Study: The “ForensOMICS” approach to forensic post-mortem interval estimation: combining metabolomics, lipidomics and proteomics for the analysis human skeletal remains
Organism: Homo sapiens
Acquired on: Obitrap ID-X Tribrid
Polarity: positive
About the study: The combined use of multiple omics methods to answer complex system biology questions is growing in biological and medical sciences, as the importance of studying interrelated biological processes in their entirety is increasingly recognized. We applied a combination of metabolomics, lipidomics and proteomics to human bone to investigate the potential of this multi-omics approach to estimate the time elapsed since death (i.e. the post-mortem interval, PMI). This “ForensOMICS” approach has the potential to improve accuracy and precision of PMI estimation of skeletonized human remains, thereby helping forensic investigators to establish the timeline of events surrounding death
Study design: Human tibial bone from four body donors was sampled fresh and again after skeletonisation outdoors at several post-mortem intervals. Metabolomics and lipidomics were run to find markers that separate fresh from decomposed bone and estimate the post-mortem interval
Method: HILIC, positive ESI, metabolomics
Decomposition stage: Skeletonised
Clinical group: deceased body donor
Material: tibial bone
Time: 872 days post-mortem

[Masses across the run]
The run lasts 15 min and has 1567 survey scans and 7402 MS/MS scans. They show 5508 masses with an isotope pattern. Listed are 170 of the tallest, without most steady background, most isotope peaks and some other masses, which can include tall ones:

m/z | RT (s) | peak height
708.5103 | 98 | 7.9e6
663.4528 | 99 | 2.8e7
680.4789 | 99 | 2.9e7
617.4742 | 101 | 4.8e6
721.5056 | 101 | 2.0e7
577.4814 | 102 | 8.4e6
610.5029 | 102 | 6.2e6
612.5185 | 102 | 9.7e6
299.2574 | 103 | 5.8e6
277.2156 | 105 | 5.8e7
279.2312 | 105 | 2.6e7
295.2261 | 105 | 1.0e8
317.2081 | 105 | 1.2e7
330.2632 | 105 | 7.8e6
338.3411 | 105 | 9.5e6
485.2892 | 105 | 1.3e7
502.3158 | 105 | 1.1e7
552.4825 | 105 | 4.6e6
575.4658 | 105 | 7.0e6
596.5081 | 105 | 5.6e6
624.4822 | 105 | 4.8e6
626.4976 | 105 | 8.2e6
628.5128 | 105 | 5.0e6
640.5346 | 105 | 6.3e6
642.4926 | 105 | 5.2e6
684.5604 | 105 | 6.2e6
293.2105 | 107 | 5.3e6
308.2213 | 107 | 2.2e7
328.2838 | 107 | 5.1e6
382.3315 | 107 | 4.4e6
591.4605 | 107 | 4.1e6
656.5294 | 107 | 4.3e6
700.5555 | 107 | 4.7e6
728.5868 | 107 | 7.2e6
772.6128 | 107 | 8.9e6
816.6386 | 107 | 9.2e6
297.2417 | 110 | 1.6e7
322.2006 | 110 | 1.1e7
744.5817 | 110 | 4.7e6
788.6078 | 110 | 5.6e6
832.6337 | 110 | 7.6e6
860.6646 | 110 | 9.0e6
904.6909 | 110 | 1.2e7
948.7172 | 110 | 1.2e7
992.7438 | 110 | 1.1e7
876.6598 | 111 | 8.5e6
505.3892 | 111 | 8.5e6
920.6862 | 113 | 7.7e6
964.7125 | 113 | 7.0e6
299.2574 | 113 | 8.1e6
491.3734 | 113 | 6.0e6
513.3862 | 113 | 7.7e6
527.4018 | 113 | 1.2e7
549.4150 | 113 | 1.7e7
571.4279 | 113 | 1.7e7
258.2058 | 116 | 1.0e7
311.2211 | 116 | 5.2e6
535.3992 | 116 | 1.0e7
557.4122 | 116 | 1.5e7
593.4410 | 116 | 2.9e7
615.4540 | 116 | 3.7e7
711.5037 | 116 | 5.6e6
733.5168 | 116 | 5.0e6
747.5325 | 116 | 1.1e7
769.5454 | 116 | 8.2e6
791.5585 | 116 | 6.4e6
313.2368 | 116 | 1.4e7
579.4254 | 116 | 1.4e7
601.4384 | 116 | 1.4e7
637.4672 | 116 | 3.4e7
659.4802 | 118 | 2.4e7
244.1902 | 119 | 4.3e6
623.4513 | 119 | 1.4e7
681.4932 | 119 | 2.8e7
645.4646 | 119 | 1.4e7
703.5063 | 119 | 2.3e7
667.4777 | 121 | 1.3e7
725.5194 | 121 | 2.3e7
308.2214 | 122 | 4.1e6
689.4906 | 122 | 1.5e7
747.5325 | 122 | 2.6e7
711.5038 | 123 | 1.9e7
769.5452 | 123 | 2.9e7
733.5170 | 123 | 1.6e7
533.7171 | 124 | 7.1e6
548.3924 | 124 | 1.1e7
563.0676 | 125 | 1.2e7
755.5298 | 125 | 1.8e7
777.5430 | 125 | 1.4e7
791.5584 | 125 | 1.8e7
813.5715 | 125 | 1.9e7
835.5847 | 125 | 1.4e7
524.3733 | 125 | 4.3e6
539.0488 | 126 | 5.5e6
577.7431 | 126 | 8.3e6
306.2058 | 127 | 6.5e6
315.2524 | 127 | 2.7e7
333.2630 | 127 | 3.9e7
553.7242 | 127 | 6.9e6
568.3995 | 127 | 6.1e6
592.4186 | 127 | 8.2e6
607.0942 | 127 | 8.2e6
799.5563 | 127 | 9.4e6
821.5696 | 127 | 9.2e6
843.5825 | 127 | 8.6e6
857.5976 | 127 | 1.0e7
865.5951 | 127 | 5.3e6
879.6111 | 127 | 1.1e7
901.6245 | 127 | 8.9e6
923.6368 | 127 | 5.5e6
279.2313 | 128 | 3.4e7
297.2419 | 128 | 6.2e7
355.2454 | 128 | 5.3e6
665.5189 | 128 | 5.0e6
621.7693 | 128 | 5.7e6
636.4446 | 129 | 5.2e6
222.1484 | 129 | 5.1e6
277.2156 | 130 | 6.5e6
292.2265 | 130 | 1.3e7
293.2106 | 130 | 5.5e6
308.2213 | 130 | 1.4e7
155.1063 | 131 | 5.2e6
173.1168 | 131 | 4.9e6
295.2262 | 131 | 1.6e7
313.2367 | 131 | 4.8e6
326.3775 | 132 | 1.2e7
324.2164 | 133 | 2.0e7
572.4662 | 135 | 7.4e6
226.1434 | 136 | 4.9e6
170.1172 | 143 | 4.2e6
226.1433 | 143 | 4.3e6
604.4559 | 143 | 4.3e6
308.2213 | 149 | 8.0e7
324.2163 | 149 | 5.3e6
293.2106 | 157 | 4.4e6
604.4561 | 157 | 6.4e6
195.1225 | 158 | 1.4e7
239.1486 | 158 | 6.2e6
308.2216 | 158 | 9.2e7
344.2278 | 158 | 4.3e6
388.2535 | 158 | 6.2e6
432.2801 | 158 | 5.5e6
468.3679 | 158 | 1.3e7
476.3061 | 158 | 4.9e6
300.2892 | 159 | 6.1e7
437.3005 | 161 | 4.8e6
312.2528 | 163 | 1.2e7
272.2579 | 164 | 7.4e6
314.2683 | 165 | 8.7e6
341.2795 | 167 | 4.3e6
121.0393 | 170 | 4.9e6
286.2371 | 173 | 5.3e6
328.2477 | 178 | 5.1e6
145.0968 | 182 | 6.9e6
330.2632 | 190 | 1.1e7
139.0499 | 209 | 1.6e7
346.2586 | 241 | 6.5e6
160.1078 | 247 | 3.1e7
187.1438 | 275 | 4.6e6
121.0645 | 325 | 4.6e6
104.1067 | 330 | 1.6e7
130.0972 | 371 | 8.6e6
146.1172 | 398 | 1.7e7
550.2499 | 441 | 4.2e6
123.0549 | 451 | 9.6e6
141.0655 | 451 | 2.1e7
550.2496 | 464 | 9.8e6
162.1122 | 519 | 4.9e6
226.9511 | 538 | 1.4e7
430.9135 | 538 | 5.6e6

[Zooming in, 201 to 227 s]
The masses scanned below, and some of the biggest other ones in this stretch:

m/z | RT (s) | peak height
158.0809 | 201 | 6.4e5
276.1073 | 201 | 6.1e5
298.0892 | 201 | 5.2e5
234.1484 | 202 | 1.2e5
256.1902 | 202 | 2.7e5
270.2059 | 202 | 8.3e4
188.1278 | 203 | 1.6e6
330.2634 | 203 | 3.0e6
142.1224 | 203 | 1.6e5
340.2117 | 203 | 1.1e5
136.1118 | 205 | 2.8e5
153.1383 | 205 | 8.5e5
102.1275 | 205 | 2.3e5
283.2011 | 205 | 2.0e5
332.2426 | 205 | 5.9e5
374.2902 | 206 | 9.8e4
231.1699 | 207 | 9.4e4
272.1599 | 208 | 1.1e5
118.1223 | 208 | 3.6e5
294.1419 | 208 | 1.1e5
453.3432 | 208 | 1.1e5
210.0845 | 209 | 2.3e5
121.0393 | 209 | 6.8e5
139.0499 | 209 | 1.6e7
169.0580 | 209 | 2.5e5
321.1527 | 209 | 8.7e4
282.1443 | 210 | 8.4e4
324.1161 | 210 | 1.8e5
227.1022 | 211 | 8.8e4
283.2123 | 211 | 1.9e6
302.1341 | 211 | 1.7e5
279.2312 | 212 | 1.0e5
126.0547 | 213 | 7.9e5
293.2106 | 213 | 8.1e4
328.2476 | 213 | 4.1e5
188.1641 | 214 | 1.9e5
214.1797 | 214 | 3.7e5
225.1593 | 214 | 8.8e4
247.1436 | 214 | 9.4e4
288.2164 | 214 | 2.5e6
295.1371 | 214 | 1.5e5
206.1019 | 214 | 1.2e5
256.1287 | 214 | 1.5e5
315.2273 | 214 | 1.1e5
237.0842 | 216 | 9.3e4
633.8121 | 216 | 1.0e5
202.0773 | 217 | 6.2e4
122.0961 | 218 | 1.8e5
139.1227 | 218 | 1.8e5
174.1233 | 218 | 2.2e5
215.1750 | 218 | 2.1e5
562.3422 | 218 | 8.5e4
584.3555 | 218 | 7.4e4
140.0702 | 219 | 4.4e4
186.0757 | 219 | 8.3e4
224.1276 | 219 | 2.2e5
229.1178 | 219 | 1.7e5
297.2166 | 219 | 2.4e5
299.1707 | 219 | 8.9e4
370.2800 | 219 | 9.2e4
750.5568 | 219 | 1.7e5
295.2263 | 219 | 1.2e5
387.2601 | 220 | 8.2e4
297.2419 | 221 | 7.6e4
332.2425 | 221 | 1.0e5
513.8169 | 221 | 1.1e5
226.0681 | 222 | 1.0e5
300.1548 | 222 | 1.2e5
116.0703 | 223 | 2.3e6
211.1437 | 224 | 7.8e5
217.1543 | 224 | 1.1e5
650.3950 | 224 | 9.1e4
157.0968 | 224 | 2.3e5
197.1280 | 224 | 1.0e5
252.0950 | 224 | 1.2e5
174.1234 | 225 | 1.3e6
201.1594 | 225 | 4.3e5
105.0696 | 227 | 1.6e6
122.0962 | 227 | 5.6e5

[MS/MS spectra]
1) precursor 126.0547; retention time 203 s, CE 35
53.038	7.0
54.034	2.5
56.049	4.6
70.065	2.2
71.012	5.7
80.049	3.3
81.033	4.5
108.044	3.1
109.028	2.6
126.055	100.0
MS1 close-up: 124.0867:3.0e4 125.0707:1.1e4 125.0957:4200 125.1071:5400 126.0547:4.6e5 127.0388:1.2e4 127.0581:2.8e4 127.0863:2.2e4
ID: Composition C6H8NO2+; not identified further.
Fragment ions:
  126.055: precursor
  109.028: C6H5O2+ (loss of NH3)
  108.044: C6H6NO+ (loss of H2O)
  81.033: C5H5O+ (loss of CH3NO)
  80.049: C5H6N+ (loss of CH2O2)
  71.012: C3H3O2+ (loss of C3H5N)
  70.065: C4H8N+ (loss of C2O2)
  56.049: C3H6N+ (loss of C3H2O2)
  54.034: C3H4N+ (loss of C3H4O2)
  53.038: C4H5+ (loss of C2H3NO2)

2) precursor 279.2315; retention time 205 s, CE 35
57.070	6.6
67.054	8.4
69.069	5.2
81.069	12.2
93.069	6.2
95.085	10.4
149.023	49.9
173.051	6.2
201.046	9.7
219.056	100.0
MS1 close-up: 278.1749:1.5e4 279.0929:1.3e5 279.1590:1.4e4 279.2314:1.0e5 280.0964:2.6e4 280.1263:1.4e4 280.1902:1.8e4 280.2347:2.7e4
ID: Composition C18H31O2+; not identified further. Some main peaks are unassigned, so the spectrum may be mixed. The spectrum may be mixed.

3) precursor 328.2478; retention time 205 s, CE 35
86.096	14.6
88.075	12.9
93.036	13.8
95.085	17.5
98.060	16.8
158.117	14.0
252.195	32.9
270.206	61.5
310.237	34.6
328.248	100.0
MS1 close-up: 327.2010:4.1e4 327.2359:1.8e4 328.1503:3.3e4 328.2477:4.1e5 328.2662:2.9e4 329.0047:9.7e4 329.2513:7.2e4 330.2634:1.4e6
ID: Composition C18H34NO4+; not identified further.
Fragment ions:
  328.248: precursor
  310.237: C18H32NO3+ (loss of H2O)
  270.206: C15H28NO3+ (loss of C3H6O)
  252.195: C15H26NO2+ (loss of C3H8O2)
  158.117: C8H16NO2+
  98.060: C5H8NO+
  95.085: C7H11+
  88.075: C4H10NO+
  86.096: C5H12N+

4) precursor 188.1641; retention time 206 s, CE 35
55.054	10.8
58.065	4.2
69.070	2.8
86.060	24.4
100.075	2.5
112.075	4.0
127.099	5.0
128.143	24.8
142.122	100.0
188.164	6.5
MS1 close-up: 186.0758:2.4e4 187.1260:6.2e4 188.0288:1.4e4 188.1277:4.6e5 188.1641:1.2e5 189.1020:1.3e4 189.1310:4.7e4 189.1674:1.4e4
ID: C10H22NO2+; most likely C10H21NO2 as [M+H]+. No structure assigned.
Fragment ions:
  188.164: precursor
  142.122: C8H16NO+ (loss of C2H6O)
  128.143: C8H18N+ (loss of C2H4O2)
  86.060: C4H8NO+
  58.065: C3H8N+
  55.054: C4H7+

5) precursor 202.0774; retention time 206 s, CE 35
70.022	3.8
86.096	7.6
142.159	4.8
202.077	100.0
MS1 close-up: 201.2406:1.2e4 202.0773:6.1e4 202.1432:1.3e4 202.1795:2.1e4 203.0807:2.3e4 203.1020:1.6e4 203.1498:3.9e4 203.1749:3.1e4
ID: Likely inorganic or metal-containing ion. This scan alone may not settle the call.

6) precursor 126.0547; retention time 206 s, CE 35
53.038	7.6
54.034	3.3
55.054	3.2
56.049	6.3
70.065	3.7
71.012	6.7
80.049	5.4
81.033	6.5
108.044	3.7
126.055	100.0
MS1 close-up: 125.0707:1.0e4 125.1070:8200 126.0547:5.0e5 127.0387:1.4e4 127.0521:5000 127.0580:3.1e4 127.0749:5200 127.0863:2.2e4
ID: Composition C6H8NO2+; not identified further.
Fragment ions:
  126.055: precursor
  108.044: C6H6NO+ (loss of H2O)
  81.033: C5H5O+ (loss of CH3NO)
  80.049: C5H6N+ (loss of CH2O2)
  71.012: C3H3O2+ (loss of C3H5N)
  70.065: C4H8N+ (loss of C2O2)
  56.049: C3H6N+ (loss of C3H2O2)
  55.054: C4H7+ (loss of C2HNO2)
  54.034: C3H4N+ (loss of C3H4O2)
  53.038: C4H5+ (loss of C2H3NO2)

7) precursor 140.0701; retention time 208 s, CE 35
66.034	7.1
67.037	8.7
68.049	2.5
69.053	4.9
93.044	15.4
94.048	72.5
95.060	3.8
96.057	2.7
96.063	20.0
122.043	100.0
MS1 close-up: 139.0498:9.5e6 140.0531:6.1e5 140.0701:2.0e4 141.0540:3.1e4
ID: Composition C7H10NO2+; not identified further. This scan alone may not settle the call. Some main peaks are unassigned, so the spectrum may be mixed. The spectrum may be mixed.

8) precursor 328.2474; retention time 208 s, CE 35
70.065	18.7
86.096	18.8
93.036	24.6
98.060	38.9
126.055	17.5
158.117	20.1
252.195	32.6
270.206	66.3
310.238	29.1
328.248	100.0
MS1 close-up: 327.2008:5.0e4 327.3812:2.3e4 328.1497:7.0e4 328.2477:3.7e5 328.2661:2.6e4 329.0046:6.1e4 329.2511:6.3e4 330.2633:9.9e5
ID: Composition C18H34NO4+; not identified further.
Fragment ions:
  328.248: precursor
  310.238: C18H32NO3+ (loss of H2O)
  270.206: C15H28NO3+ (loss of C3H6O)
  252.195: C15H26NO2+ (loss of C3H8O2)
  158.117: C8H16NO2+
  126.055: C6H8NO2+
  98.060: C5H8NO+
  86.096: C5H12N+
  70.065: C4H8N+

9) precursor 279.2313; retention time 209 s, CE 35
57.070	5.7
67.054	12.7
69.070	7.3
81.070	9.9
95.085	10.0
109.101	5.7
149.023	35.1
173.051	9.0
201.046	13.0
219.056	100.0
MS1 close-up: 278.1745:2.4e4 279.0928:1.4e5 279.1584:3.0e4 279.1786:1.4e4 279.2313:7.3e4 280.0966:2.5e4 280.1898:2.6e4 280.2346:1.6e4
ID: Composition C18H31O2+; not identified further. This scan alone may not settle the call. Some main peaks are unassigned, so the spectrum may be mixed. The spectrum may be mixed.

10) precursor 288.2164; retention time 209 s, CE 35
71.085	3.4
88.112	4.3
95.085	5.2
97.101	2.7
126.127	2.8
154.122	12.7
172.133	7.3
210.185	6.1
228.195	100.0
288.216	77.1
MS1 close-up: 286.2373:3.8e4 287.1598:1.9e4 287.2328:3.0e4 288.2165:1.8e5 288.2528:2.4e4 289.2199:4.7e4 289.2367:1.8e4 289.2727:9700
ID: Composition C15H30NO4+; not identified further. Class: Fatty Acyls.
Fragment ions:
  288.216: precursor
  228.195: C13H26NO2+ (loss of C2H4O2)
  210.185: C13H24NO+ (loss of C2H6O3)
  172.133: C9H18NO2+
  154.122: C9H16NO+
  95.085: C7H11+
  88.112: C5H14N+

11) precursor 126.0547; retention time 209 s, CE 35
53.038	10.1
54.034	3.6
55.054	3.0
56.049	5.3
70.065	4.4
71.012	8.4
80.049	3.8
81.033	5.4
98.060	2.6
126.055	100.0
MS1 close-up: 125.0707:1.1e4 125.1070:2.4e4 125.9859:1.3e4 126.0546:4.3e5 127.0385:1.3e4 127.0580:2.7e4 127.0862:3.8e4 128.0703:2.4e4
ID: Composition C6H8NO2+; not identified further.
Fragment ions:
  126.055: precursor
  98.060: C5H8NO+ (loss of CO)
  81.033: C5H5O+ (loss of CH3NO)
  80.049: C5H6N+ (loss of CH2O2)
  71.012: C3H3O2+ (loss of C3H5N)
  70.065: C4H8N+ (loss of C2O2)
  56.049: C3H6N+ (loss of C3H2O2)
  55.054: C4H7+ (loss of C2HNO2)
  54.034: C3H4N+ (loss of C3H4O2)
  53.038: C4H5+ (loss of C2H3NO2)

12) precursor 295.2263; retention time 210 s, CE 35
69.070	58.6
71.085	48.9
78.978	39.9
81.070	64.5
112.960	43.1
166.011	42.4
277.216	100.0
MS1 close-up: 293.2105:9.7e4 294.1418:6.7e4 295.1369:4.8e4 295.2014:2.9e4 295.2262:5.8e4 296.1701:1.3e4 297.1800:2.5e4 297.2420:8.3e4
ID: Composition C18H31O3+; not identified further. The spectrum may be mixed.
Fragment ions:
  277.216: C18H29O2+ (loss of H2O)
  81.070: C6H9+
  71.085: C5H11+
  69.070: C5H9+

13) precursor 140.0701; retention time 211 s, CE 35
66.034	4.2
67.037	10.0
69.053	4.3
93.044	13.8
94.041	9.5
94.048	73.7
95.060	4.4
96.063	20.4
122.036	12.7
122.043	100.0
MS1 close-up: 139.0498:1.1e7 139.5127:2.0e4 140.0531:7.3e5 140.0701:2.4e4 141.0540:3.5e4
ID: Ion formula probably C7H10NO2+. This scan alone may not settle the call. Some main peaks are unassigned, so the spectrum may be mixed. The spectrum may be mixed.

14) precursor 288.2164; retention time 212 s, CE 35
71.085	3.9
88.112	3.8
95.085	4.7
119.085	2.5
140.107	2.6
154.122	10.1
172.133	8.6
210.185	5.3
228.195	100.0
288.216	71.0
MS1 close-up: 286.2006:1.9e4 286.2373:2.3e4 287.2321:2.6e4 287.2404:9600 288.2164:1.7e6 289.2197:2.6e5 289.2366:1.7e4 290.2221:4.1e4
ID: Composition C15H30NO4+; not identified further. Class: Fatty Acyls.
Fragment ions:
  288.216: precursor
  228.195: C13H26NO2+ (loss of C2H4O2)
  210.185: C13H24NO+ (loss of C2H6O3)
  172.133: C9H18NO2+
  154.122: C9H16NO+
  95.085: C7H11+

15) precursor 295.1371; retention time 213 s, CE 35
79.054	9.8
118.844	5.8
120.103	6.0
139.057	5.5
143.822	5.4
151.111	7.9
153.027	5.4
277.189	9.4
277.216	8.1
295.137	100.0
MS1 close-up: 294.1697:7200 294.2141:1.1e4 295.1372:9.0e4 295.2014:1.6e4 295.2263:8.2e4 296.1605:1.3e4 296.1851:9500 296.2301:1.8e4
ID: Composition C11H20N4NaO4+; not identified further. Another ion of the same compound would help confirm this. The spectrum may be mixed.

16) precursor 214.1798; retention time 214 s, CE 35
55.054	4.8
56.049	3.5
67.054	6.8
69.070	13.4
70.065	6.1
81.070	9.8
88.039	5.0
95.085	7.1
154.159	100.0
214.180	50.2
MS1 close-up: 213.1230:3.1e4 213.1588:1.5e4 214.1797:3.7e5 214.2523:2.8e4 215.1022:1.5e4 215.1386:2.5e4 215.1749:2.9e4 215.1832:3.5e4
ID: Composition C12H24NO2+; not identified further.
Fragment ions:
  214.180: precursor
  154.159: C10H20N+ (loss of C2H4O2)
  95.085: C7H11+
  88.039: C3H6NO2+
  81.070: C6H9+
  70.065: C4H8N+
  69.070: C5H9+
  67.054: C5H7+
  55.054: C4H7+

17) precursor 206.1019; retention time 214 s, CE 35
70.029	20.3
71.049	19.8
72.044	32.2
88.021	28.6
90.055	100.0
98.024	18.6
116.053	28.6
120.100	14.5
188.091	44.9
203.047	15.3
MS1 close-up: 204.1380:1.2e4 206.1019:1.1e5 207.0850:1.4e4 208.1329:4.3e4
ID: Composition C8H16NO5+; not identified further.
Fragment ions:
  188.091: C8H14NO4+ (loss of H2O)
  98.024: C4H4NO2+
  90.055: C3H8NO2+
  72.044: C3H6NO+
  71.049: C4H7O+
  70.029: C3H4NO+

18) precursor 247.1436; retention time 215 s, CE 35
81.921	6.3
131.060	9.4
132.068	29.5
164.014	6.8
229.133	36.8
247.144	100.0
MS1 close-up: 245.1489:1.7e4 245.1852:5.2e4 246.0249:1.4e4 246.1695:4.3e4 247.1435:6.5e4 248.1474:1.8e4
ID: Composition C14H19N2O2+; not identified further.
Fragment ions:
  247.144: precursor
  229.133: C14H17N2O+ (loss of H2O)
  132.068: C8H8N2+•
  131.060: C8H7N2+

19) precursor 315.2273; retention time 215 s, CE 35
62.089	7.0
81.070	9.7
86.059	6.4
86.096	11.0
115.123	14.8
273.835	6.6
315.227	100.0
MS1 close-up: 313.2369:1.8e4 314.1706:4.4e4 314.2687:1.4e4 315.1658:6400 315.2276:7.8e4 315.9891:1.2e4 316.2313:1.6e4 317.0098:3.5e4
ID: Ion formula probably C16H31N2O4+.
Chance of each structure for C16H30N2O4 [M+H]+:
  CC(C)(C)OC(=O)NC1CCCCC1NC(=O)OC(C)(C)C 0.27
  other 0.73
Fragment ions:
  315.227: precursor
  115.123: C6H15N2+
  86.096: C5H12N+
  86.059: C4H8NO+
  81.070: C6H9+

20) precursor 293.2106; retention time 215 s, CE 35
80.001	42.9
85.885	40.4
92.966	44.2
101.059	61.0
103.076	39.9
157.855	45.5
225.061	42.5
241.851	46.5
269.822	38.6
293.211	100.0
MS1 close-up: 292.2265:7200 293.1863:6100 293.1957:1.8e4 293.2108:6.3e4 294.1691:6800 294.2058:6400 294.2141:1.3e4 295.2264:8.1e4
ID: Ion formula probably C18H29O3+. This scan alone may not settle the call. Some main peaks are unassigned, so the spectrum may be mixed.

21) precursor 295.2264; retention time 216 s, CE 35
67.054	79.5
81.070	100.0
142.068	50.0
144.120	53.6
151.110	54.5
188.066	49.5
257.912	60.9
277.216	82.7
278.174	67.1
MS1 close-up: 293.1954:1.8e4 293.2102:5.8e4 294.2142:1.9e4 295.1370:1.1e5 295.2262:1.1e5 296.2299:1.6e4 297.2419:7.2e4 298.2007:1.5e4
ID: Tentatively the lipid FA 18:2;O2 (C18H32O4, [M+H-H2O]+). The spectrum may be mixed.
Fragment ions:
  277.216: C18H29O2+ (loss of H2O)
  151.110: C10H15O+
  81.070: C6H9+
  67.054: C5H7+

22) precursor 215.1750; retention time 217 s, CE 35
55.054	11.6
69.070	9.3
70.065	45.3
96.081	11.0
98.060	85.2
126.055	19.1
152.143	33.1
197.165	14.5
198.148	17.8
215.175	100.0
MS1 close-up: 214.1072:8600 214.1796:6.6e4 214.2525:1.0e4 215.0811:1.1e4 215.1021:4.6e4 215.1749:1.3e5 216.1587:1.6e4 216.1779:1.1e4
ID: C11H23N2O2+; most likely C11H22N2O2 as [M+H]+. No structure assigned.
Fragment ions:
  215.175: precursor
  198.148: C11H20NO2+ (loss of NH3)
  197.165: C11H21N2O+ (loss of H2O)
  152.143: C10H18N+ (loss of CH5NO2)
  98.060: C5H8NO+
  96.081: C6H10N+
  70.065: C4H8N+
  69.070: C5H9+
  55.054: C4H7+

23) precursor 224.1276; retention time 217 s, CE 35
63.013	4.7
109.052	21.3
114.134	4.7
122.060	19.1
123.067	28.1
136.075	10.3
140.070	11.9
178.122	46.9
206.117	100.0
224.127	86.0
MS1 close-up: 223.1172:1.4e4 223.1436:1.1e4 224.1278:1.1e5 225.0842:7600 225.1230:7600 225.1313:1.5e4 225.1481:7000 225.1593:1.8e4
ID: Composition C12H18NO3+; not identified further.
Fragment ions:
  224.127: precursor
  206.117: C12H16NO2+ (loss of H2O)
  178.122: C11H16NO+ (loss of CH2O2)
  140.070: C7H10NO2+ (loss of C5H8O)
  136.075: C8H10NO+ (loss of C4H8O2)
  123.067: C7H9NO+•
  122.060: C7H8NO+
  109.052: C6H7NO+•

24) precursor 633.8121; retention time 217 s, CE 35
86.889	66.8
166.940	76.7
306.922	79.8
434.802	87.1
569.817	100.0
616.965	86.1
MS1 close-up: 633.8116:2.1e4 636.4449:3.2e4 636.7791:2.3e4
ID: Likely inorganic or metal-containing ion.

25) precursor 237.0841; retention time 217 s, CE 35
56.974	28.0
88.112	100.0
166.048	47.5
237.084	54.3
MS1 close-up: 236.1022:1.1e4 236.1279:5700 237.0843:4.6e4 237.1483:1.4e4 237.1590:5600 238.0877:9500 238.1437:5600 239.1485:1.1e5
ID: Ion formula probably C9H14N2NaO4+. This scan alone may not settle the call.

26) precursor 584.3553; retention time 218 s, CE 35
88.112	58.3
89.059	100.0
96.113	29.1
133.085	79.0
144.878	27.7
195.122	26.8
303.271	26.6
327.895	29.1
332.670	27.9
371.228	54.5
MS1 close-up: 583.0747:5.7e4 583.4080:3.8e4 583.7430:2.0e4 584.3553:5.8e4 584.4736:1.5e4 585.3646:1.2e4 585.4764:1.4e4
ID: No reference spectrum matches. No formula scored well.

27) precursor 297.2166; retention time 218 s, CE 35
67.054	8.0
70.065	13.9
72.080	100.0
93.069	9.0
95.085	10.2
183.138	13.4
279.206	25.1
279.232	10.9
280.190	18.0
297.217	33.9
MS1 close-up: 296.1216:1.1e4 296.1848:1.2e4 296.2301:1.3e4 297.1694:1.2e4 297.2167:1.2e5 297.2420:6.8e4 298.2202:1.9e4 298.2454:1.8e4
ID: Composition C16H29N2O3+; not identified further.
Chance of each structure:
  Moxisylyte, CC(=O)Oc1cc(C(C)C)c(OCCN(C)C)cc1C as [M+NH4]+ 0.05
  C=C(CCCCCC(=O)O)C(=C)CC(=O)NCCCCN as [M+H]+ (in silico) 0.05
  other 0.90
Fragment ions:
  297.217: precursor
  280.190: C16H26NO3+ (loss of NH3)
  279.206: C16H27N2O2+ (loss of H2O)
  183.138: C11H19O2+
  95.085: C7H11+
  93.069: C7H9+
  72.080: C4H10N+
  70.065: C4H8N+
  67.054: C5H7+

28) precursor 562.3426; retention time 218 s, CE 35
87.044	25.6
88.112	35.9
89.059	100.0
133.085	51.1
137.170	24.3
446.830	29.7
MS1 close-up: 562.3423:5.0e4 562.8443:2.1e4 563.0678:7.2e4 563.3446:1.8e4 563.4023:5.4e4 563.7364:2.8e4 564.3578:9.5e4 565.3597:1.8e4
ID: Ion formula probably C24H52NO13+.
Chance of each structure:
  O=CCOCCOCCOCCOCCOCCOCCOCCOCCOCCOCCOCCO as [M+NH4]+ 0.12
  NOCCOCCOCCOCCOCCOCCOCCOCCOCCOCCOCCOCCO as [M+H]+ 0.03
  other 0.85
Fragment ions:
  133.085: C6H13O3+
  89.059: C4H9O2+
  88.112: C5H14N+
  87.044: C4H7O2+

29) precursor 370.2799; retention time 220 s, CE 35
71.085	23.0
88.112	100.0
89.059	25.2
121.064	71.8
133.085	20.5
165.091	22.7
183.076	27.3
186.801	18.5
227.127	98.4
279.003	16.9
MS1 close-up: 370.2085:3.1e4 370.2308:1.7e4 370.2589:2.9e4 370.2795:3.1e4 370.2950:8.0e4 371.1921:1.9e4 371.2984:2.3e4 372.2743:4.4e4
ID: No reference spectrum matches. No formula scored well. The spectrum may be mixed.

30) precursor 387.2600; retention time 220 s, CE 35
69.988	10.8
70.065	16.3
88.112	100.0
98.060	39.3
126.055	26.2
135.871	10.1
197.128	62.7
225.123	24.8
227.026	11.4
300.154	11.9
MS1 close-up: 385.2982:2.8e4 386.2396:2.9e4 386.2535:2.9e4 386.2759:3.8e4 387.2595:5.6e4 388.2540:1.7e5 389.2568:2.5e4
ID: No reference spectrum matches. Formula candidates: C18H35N4O5+, score 0.10.

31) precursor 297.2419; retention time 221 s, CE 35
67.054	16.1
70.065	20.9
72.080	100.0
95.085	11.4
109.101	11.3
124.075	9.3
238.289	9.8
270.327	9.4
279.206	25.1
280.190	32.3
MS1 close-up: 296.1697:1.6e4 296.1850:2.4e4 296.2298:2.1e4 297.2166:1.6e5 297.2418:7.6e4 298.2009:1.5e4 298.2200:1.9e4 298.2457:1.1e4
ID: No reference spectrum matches. No formula scored well. The spectrum may be mixed.

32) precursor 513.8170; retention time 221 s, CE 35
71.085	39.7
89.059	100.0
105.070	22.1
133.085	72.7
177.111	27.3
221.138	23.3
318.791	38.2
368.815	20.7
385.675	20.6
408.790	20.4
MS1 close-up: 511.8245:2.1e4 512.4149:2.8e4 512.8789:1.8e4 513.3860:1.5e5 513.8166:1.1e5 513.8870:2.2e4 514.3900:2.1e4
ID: Likely inorganic or metal-containing ion. This scan alone may not settle the call. The spectrum may be mixed.

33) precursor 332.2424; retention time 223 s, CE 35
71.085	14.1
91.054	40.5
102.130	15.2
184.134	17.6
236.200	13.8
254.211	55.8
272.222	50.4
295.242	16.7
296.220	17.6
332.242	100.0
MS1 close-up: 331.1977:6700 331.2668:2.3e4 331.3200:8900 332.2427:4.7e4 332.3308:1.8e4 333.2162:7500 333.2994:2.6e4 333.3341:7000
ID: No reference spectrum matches. Formula candidates: C17H34NO5+, score 0.85. If right, neutral C17H33NO5, [M+H]+. Assuming C17H34NO5+: assigned product ions: 296.220 C17H30NO3+, 272.222 C15H30NO3+, 254.211 C15H28NO2+, 236.200 C15H26NO+, 91.054 C7H7+, 71.085 C5H11+. Precursor loses 2 H2O to 296.220, C2H4O2 to 272.222.

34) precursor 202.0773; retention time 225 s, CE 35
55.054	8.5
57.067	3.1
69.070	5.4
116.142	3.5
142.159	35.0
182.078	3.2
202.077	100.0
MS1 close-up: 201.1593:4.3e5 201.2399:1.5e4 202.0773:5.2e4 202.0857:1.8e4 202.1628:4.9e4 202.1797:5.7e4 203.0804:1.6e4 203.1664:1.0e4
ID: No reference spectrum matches. No formula scored well. The spectrum may be mixed.

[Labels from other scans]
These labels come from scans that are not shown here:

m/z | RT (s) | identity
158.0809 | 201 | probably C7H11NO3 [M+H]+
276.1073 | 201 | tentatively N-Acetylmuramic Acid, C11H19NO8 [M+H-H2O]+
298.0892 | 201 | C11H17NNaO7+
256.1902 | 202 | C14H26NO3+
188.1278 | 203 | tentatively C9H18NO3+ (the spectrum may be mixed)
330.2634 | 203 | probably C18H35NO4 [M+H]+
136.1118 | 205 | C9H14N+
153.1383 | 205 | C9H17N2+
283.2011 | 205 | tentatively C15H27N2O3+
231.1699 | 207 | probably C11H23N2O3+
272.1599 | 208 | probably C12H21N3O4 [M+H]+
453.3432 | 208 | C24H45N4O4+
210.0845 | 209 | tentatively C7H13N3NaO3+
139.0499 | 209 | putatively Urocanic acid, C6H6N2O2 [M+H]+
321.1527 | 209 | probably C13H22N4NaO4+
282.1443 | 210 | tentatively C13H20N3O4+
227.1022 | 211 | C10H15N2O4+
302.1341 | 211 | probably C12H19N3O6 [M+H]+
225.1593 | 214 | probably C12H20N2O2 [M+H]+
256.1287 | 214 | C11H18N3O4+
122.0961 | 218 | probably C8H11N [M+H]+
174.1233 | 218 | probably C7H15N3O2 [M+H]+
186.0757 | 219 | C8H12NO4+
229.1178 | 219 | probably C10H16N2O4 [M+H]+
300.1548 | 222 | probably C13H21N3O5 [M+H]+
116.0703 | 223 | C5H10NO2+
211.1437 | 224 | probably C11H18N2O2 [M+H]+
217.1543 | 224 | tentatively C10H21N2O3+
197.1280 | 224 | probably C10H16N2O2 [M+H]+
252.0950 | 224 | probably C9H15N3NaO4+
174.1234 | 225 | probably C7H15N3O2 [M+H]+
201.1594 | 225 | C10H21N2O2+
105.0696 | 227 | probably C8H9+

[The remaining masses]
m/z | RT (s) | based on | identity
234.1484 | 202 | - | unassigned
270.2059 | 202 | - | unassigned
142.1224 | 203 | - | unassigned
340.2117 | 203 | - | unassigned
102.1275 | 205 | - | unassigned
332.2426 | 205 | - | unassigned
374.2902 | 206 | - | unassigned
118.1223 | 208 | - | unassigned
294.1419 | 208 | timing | probably [M+Na]+ of the molecule that gives 272.1599 (C12H21N3O4)
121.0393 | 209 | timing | probably [M+H-H2O]+ of the molecule that gives 139.0499 (putatively Urocanic acid)
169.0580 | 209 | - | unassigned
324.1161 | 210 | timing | probably [M+Na]+ of the molecule that gives 302.1341 (C12H19N3O6)
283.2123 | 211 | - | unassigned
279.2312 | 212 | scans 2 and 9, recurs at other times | probably C18H31O2+ (the spectrum may be mixed) (perhaps background, or a peak's tail)
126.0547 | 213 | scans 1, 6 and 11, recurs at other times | C6H8NO2+ (perhaps background, or a peak's tail)
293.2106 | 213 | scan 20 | tentatively C18H29O3+ (the spectrum may be mixed)
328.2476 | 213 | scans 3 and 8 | C18H34NO4+
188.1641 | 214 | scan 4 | probably C10H21NO2 [M+H]+
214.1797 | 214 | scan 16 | C12H24NO2+
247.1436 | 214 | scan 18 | C14H19N2O2+
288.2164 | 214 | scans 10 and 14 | C15H30NO4+
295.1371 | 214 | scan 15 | probably C11H20N4NaO4+ (the spectrum may be mixed)
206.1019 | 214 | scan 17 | C8H16NO5+
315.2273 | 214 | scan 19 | tentatively C16H31N2O4+
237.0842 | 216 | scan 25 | tentatively C9H14N2NaO4+
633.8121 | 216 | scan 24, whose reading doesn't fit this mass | unassigned
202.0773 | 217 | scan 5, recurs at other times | probably an inorganic or metal-containing ion (perhaps background, or a peak's tail)
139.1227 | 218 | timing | probably [M+NH4]+ of the molecule that gives 122.0961 (C8H11N)
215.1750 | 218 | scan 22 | probably C11H22N2O2 [M+H]+
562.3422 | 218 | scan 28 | tentatively C24H52NO13+
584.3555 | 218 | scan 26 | unassigned
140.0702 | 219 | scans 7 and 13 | probably C7H10NO2+ (the spectrum may be mixed)
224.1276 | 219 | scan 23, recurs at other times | C12H18NO3+ (perhaps background, or a peak's tail)
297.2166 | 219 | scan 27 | C16H29N2O3+
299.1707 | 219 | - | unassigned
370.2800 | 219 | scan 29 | unassigned
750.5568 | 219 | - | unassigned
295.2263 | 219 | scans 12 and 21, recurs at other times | tentatively FA 18:2;O2, C18H32O4 [M+H-H2O]+ (the spectrum may be mixed) (perhaps background, or a peak's tail)
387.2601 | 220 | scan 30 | unassigned
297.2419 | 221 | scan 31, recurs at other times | unassigned (perhaps background, or a peak's tail)
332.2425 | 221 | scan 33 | unassigned
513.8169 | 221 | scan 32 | probably an inorganic or metal-containing ion
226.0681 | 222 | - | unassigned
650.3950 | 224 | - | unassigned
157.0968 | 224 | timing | probably [M+H-NH3]+ of the molecule that gives 174.1234 (C7H15N3O2)
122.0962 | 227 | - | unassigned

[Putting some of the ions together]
- At 208 s, 2 masses probably come from one molecule, C12H21N3O4: 272.1599 [M+H]+ and 294.1419 [M+Na]+.
- At 209 s, 2 masses probably come from one molecule, putatively Urocanic acid (C6H6N2O2): 139.0499 [M+H]+ and 121.0393 [M+H-H2O]+.
- At 211 s, 2 masses probably come from one molecule, C12H19N3O6: 302.1341 [M+H]+ and 324.1161 [M+Na]+.
- At 218 s, 2 masses probably come from one molecule, C8H11N: 122.0961 [M+H]+ and 139.1227 [M+NH4]+.
- At 225 s, 2 masses probably come from one molecule, C7H15N3O2: 174.1234 [M+H]+ and 157.0968 [M+H-NH3]+.